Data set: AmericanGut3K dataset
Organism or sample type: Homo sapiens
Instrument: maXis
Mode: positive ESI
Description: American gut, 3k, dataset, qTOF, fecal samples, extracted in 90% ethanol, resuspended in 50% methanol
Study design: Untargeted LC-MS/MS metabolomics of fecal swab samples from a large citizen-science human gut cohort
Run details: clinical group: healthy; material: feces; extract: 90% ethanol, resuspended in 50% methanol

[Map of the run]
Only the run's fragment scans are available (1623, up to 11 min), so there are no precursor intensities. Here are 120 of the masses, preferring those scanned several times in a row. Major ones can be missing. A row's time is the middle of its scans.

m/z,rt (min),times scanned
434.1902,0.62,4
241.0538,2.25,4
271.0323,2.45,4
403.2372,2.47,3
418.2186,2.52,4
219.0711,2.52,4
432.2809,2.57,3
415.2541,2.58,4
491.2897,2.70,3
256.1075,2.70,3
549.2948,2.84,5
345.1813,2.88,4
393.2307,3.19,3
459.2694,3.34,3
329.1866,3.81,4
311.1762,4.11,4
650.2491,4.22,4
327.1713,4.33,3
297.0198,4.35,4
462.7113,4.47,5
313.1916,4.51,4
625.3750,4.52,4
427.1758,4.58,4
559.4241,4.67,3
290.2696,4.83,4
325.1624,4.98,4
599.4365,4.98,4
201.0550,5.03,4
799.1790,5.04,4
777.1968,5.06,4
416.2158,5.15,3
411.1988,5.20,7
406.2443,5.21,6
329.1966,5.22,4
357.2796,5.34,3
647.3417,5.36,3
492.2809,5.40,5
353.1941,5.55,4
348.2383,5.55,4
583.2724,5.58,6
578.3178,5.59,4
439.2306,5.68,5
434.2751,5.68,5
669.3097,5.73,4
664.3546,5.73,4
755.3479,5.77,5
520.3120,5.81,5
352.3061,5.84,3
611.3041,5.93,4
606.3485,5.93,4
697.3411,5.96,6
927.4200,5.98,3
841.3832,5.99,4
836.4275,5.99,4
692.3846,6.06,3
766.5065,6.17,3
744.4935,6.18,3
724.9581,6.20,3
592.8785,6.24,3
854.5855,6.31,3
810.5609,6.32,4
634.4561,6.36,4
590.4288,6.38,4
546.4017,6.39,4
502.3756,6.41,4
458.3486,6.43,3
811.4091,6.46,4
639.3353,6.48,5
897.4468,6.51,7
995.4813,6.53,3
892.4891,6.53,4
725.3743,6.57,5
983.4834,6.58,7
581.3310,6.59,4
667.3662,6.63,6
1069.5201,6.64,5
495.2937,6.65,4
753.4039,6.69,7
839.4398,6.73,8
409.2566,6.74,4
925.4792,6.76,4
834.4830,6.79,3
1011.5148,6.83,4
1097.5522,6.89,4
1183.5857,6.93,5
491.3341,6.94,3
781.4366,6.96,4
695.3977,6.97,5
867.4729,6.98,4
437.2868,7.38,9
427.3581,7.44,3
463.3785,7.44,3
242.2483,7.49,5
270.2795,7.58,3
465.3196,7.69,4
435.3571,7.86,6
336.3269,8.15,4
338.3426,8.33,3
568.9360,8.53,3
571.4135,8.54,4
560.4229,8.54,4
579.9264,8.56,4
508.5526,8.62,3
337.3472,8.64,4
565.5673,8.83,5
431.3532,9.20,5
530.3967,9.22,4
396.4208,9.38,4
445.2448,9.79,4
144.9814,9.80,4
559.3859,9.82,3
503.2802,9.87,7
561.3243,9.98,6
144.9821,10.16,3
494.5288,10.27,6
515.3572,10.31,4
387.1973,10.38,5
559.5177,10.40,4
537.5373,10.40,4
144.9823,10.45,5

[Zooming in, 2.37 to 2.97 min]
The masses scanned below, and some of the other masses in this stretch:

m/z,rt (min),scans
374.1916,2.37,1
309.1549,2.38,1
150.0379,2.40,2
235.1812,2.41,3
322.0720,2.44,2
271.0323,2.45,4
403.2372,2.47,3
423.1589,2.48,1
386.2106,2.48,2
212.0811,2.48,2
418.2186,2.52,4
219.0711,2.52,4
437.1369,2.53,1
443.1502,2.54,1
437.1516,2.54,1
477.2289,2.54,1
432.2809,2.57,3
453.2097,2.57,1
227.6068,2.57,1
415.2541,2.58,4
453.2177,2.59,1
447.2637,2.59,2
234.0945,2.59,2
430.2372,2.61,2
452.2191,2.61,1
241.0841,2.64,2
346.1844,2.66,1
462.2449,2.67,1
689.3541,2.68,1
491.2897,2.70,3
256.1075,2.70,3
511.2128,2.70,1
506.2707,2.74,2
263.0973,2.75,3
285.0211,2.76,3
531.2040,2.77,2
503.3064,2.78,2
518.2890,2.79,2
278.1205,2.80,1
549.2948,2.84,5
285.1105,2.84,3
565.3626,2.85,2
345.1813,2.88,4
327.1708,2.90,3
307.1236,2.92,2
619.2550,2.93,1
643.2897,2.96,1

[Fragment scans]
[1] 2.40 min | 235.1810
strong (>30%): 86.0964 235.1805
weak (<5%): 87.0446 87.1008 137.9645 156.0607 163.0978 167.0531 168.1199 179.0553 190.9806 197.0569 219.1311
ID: C14H23N2O+; most likely C14H22N2O as [M+H]+. No structure assigned. This scan alone may not settle the call. Estimated probability 0.74.
Assigned peaks:
86.0964 C5H12N+
235.1805 C14H23N2O+ (precursor)

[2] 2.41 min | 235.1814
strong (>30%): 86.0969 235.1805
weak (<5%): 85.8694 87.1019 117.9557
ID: C14H23N2O+; most likely C14H22N2O as [M+H]+. No structure assigned. Estimated probability 0.80.
Assigned peaks:
86.0969 C5H12N+
235.1805 C14H23N2O+ (precursor)

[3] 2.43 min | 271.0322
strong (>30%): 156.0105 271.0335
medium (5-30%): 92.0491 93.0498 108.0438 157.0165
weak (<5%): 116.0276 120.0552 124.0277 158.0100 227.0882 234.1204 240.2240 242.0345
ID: [M+H]+, C9H10N4O2S2, Cc1nnc(NS(=O)(=O)c2ccc(N)cc2)s1, sulfamethizole [level 2].
Assigned peaks:
92.0491 C6H6N+
108.0438 C6H6NO+
116.0276 C3H6N3S+
156.0105 C6H6NO2S+
271.0335 C9H11N4O2S2+ (precursor)

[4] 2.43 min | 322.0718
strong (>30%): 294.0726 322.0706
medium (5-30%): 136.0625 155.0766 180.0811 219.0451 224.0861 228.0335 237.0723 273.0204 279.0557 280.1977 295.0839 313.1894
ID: Best ion formula, uncertain: C18H12NO5+. This scan alone may not settle the call.

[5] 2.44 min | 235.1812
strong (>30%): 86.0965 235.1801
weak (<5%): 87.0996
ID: C14H23N2O+; most likely C14H22N2O as [M+H]+. No structure assigned. Estimated probability 0.99.
Assigned peaks:
86.0965 C5H12N+
235.1801 C14H23N2O+ (precursor)

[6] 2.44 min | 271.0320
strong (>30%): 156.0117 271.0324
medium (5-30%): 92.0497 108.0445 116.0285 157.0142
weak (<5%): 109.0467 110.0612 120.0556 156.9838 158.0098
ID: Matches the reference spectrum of sulfamethizole. Formula C9H10N4O2S2, ion [M+H]+, structure Cc1nnc(NS(=O)(=O)c2ccc(N)cc2)s1.
Assigned peaks:
92.0497 C6H6N+
108.0445 C6H6NO+
156.0117 C6H6NO2S+
158.0098 C6H8NS2+
271.0324 C9H11N4O2S2+ (precursor)

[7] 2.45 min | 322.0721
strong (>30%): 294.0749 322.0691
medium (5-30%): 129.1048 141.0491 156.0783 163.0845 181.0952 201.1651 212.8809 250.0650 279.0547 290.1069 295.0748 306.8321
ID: Best ion formula, uncertain: C18H12NO5+. This scan alone may not settle the call.

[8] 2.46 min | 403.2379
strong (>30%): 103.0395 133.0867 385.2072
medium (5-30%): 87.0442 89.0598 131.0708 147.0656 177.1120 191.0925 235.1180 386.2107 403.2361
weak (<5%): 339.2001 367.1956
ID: Probably not a sample metabolite as such: magnesium adduct ion, MgC14H36N4O6Na+. Estimated probability 0.73.

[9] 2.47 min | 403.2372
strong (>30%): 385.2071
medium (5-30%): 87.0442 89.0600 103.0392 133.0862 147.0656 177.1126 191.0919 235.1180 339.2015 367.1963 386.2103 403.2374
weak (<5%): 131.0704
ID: Probably not a sample metabolite as such: magnesium adduct ion, MgC14H36N4O6Na+. Estimated probability 0.73.

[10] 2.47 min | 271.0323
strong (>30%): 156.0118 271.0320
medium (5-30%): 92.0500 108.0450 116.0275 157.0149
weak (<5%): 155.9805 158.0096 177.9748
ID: C9H10N4O2S2, seen as [M+H]+. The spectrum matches sulfamethizole, Cc1nnc(NS(=O)(=O)c2ccc(N)cc2)s1 (MSI level 2).
Assigned peaks:
92.0500 C6H6N+
108.0450 C6H6NO+
116.0275 C3H6N3S+
156.0118 C6H6NO2S+
158.0096 C6H8NS2+
271.0320 C9H11N4O2S2+ (precursor)

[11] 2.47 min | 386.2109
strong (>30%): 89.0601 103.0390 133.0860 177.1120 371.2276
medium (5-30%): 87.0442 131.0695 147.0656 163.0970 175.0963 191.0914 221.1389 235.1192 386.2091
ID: Probably not a sample metabolite as such: magnesium adduct ion, MgC13H34N2O9+. Estimated probability 0.74.

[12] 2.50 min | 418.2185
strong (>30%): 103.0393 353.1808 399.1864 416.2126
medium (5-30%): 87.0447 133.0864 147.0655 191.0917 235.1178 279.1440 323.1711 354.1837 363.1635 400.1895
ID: Small ions: 103.0393 C4H7O3+, 87.0447 C4H7O2+.

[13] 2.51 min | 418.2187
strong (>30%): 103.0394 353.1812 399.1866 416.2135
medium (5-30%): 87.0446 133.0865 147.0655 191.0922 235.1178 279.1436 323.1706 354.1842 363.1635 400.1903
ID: Small ions: 103.0394 C4H7O3+, 87.0446 C4H7O2+.

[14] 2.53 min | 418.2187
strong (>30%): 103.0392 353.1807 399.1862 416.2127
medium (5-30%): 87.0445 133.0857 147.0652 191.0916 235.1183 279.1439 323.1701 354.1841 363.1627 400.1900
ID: Small ions: 103.0392 C4H7O3+, 87.0445 C4H7O2+.

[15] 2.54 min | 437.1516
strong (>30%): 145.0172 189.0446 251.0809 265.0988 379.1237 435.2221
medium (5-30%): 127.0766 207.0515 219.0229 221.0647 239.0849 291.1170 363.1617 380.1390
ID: Unknown.

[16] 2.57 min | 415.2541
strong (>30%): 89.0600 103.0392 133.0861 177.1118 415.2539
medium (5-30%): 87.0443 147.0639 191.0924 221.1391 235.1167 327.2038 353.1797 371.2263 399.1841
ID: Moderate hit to Nonaethylene glycol, C(COCCOCCOCCO)OCCOCCOCCOCCOCCO; C18H38O10 as [M+H]+. The formula is firmer than the structure.
Assigned peaks:
87.0443 C4H7O2+
89.0600 C4H9O2+
371.2263 C16H35O9+ loss of C2H4O
415.2539 C18H39O10+ (precursor)

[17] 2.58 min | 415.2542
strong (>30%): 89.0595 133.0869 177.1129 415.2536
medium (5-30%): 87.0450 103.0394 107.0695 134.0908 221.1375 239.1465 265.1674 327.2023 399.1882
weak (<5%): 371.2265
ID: C18H38O10, seen as [M+H]+. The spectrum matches Nonaethylene glycol, OCCOCCOCCOCCOCCOCCOCCOCCOCCO (MSI level 2).
Assigned peaks:
89.0595 C4H9O2+
107.0695 C4H11O3+
327.2023 C14H31O8+ loss of C4H8O2
371.2265 C16H35O9+ loss of C2H4O
415.2536 C18H39O10+ (precursor)

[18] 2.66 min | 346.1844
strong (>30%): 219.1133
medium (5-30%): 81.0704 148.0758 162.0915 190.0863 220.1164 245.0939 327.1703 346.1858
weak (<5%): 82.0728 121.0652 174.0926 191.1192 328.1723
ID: C19H25N2O4+; most likely C19H24N2O4 as [M+H]+. No structure assigned. What was isolated is the M+1 isotope of that ion. Estimated probability 0.89.

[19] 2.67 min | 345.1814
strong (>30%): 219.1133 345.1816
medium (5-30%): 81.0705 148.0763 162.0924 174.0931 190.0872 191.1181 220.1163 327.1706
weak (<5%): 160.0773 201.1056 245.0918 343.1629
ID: C19H25N2O4+; most likely C19H24N2O4 as [M+H]+. No structure assigned. Estimated probability 0.99.
Assigned peaks:
81.0705 C6H9+
148.0763 C9H10NO+
191.1181 C11H15N2O+
219.1133 C12H15N2O2+
245.0918 C13H13N2O3+
327.1706 C19H23N2O3+ loss of H2O
345.1816 C19H25N2O4+ (precursor)
Possible structures for C19H24N2O4 [M+H]+ (probability):
13% O=C(C1CCC(O)CC1)N1CC(=O)N2CCc3ccc(O)cc3C2C1 (in silico)
3% O=C(C1CCCC(O)C1)N1CC(=O)N2CCc3ccc(O)cc3C2C1 (in silico)
84% not listed

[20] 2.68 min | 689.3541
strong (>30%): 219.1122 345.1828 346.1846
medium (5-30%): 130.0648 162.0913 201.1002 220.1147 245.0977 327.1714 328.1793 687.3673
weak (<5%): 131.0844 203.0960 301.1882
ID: C38H49N4O8+; most likely C19H24N2O4 as [2M+H]+. No structure assigned. This ion alone may not settle the call. Estimated probability 0.80.
Assigned peaks:
130.0648 C9H8N+
131.0844 C10H11+
162.0913 C10H12NO+
219.1122 C12H15N2O2+
245.0977 C6H17N2O8+
327.1714 C19H23N2O3+
328.1793 C22H22N3+
346.1846 C16H28NO7+

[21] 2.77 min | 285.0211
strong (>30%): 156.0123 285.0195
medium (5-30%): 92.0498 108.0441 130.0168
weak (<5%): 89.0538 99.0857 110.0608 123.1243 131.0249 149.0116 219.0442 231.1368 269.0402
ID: Sulfachloropyridazine, C10H9ClN4O2S, [M+H]+, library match (level 2). SMILES Nc1ccc(S(=O)(=O)Nc2ccc(Cl)nn2)cc1 Could also be Sulfaclozine (Nc1ccc(S(=O)(=O)Nc2cncc(Cl)n2)cc1).
Assigned peaks:
92.0498 C6H6N+
108.0441 C6H6NO+
110.0608 C6H8NO+
130.0168 C4H5ClN3+
285.0195 C10H10ClN4O2S+ (precursor)

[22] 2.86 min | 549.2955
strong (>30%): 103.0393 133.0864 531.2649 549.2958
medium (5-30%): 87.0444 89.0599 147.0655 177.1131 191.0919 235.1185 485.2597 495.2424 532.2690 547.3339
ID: Level 4: C21H41N8O9+.
Assigned peaks:
87.0444 C4H7O2+
89.0599 C4H9O2+
103.0393 C4H7O3+
485.2597 C20H35N7O7+•
495.2424 C21H33N7O7+•
531.2649 C21H37N7O9+•
549.2958 C21H41N8O9+ (precursor)

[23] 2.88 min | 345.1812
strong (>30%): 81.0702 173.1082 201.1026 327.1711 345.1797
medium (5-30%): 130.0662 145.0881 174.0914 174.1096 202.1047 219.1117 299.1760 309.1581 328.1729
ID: C19H25N2O4+; most likely C19H24N2O4 as [M+H]+. No structure assigned. Estimated probability 0.94.
Assigned peaks:
81.0702 C6H9+
174.0914 C11H12NO+
201.1026 C12H13N2O+
219.1117 C12H15N2O2+
299.1760 C18H23N2O2+ loss of CH2O2
309.1581 C19H21N2O2+ loss of 2 H2O
327.1711 C19H23N2O3+ loss of H2O
345.1797 C19H25N2O4+ (precursor)

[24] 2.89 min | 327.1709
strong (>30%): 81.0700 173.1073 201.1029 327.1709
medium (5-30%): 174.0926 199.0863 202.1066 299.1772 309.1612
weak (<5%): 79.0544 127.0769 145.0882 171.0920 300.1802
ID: This mass peaks at the same time as that of scan 19, and the two masses fit one molecule, C19H24N2O4, as [M+H]+ there and [M+H-H2O]+ here. That would make the ion C19H23N2O3+.
Assigned peaks:
81.0700 C6H9+
171.0920 C11H11N2+
173.1073 C11H13N2+
199.0863 C12H11N2O+
201.1029 C12H13N2O+
327.1709 C19H23N2O3+ (precursor)

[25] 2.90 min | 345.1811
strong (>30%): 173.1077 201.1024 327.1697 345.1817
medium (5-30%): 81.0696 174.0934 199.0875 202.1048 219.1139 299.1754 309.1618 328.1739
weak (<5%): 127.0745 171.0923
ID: C19H25N2O4+; most likely C19H24N2O4 as [M+H]+. No structure assigned. Estimated probability 0.95.
Assigned peaks:
81.0696 C6H9+
171.0923 C11H11N2+
173.1077 C11H13N2+
201.1024 C12H13N2O+
299.1754 C18H23N2O2+ loss of CH2O2
327.1697 C19H23N2O3+ loss of H2O
345.1817 C19H25N2O4+ (precursor)

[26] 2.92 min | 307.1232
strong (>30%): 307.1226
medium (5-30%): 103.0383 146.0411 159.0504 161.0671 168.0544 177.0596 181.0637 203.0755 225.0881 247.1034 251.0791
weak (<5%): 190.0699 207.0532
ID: Small ions: 103.0383 C4H7O3+.

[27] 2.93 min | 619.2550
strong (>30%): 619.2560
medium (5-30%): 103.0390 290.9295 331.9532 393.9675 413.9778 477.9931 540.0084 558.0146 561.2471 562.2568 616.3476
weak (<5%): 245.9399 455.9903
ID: Small ions: 103.0390 C4H7O3+.

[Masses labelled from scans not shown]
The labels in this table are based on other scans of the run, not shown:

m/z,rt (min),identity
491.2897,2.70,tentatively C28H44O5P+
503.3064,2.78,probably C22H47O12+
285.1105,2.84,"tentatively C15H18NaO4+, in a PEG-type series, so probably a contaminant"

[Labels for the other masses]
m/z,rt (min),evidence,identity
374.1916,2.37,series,"likely an ethoxylated polymer, in a series with steps of C2H4O"
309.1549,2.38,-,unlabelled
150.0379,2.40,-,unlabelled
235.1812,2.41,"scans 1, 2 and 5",probably C14H22N2O [M+H]+
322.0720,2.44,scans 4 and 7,tentatively C18H12NO5+
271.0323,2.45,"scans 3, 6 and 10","putatively sulfamethizole, C9H10N4O2S2 [M+H]+, often an added standard"
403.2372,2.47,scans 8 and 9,probably a magnesium adduct ion
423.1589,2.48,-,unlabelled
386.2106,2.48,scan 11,probably a magnesium adduct ion
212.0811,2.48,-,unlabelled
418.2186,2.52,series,"likely an ethoxylated polymer, in a series with steps of C2H4O"
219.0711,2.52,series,"likely an ethoxylated polymer, in a series with steps of C2H4O"
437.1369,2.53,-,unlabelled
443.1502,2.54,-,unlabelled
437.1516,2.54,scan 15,unlabelled
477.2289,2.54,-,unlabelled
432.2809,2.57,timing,"probably [M+NH4]+ of the molecule that gives 415.2541 (putatively Nonaethylene glycol), usually a lab contaminant"
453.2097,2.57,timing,"probably [M+K]+ of the molecule that gives 415.2541 (putatively Nonaethylene glycol), usually a lab contaminant"
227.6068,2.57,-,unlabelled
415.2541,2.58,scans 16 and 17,"putatively Nonaethylene glycol, C18H38O10 [M+H]+, usually a lab contaminant"
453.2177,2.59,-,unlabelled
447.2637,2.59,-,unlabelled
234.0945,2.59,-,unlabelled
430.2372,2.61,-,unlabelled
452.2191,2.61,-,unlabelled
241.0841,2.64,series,"likely an ethoxylated polymer, in a series with steps of C2H4O"
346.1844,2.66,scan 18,perhaps an isotope peak of C19H25N2O4+
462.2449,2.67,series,"likely an ethoxylated polymer, in a series with steps of C2H4O"
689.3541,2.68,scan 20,probably C19H24N2O4 [2M+H]+
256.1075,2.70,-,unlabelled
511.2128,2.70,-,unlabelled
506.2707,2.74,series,"likely an ethoxylated polymer, in a series with steps of C2H4O"
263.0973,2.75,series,"likely an ethoxylated polymer, in a series with steps of C2H4O"
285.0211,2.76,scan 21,"putatively Sulfachloropyridazine or an isomer, C10H9ClN4O2S [M+H]+, often an added standard"
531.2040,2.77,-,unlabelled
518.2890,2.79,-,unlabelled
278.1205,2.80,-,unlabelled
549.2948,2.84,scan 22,C21H41N8O9+
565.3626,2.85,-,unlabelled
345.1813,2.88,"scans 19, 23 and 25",probably C19H24N2O4 [M+H]+
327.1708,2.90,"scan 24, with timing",probably [M+H-H2O]+ of the molecule that gives 345.1813 (C19H24N2O4)
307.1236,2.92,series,"likely an ethoxylated polymer, in a series with steps of C2H4O"
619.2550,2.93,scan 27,unlabelled
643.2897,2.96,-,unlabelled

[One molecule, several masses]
- At 2.58 min, 3 masses probably come from one molecule, putatively Nonaethylene glycol (C18H38O10), usually a lab contaminant: 415.2541 [M+H]+, 432.2809 [M+NH4]+ and 453.2097 [M+K]+.
- At 2.88 min, 2 masses probably come from one molecule, C19H24N2O4: 345.1813 [M+H]+ and 327.1708 [M+H-H2O]+.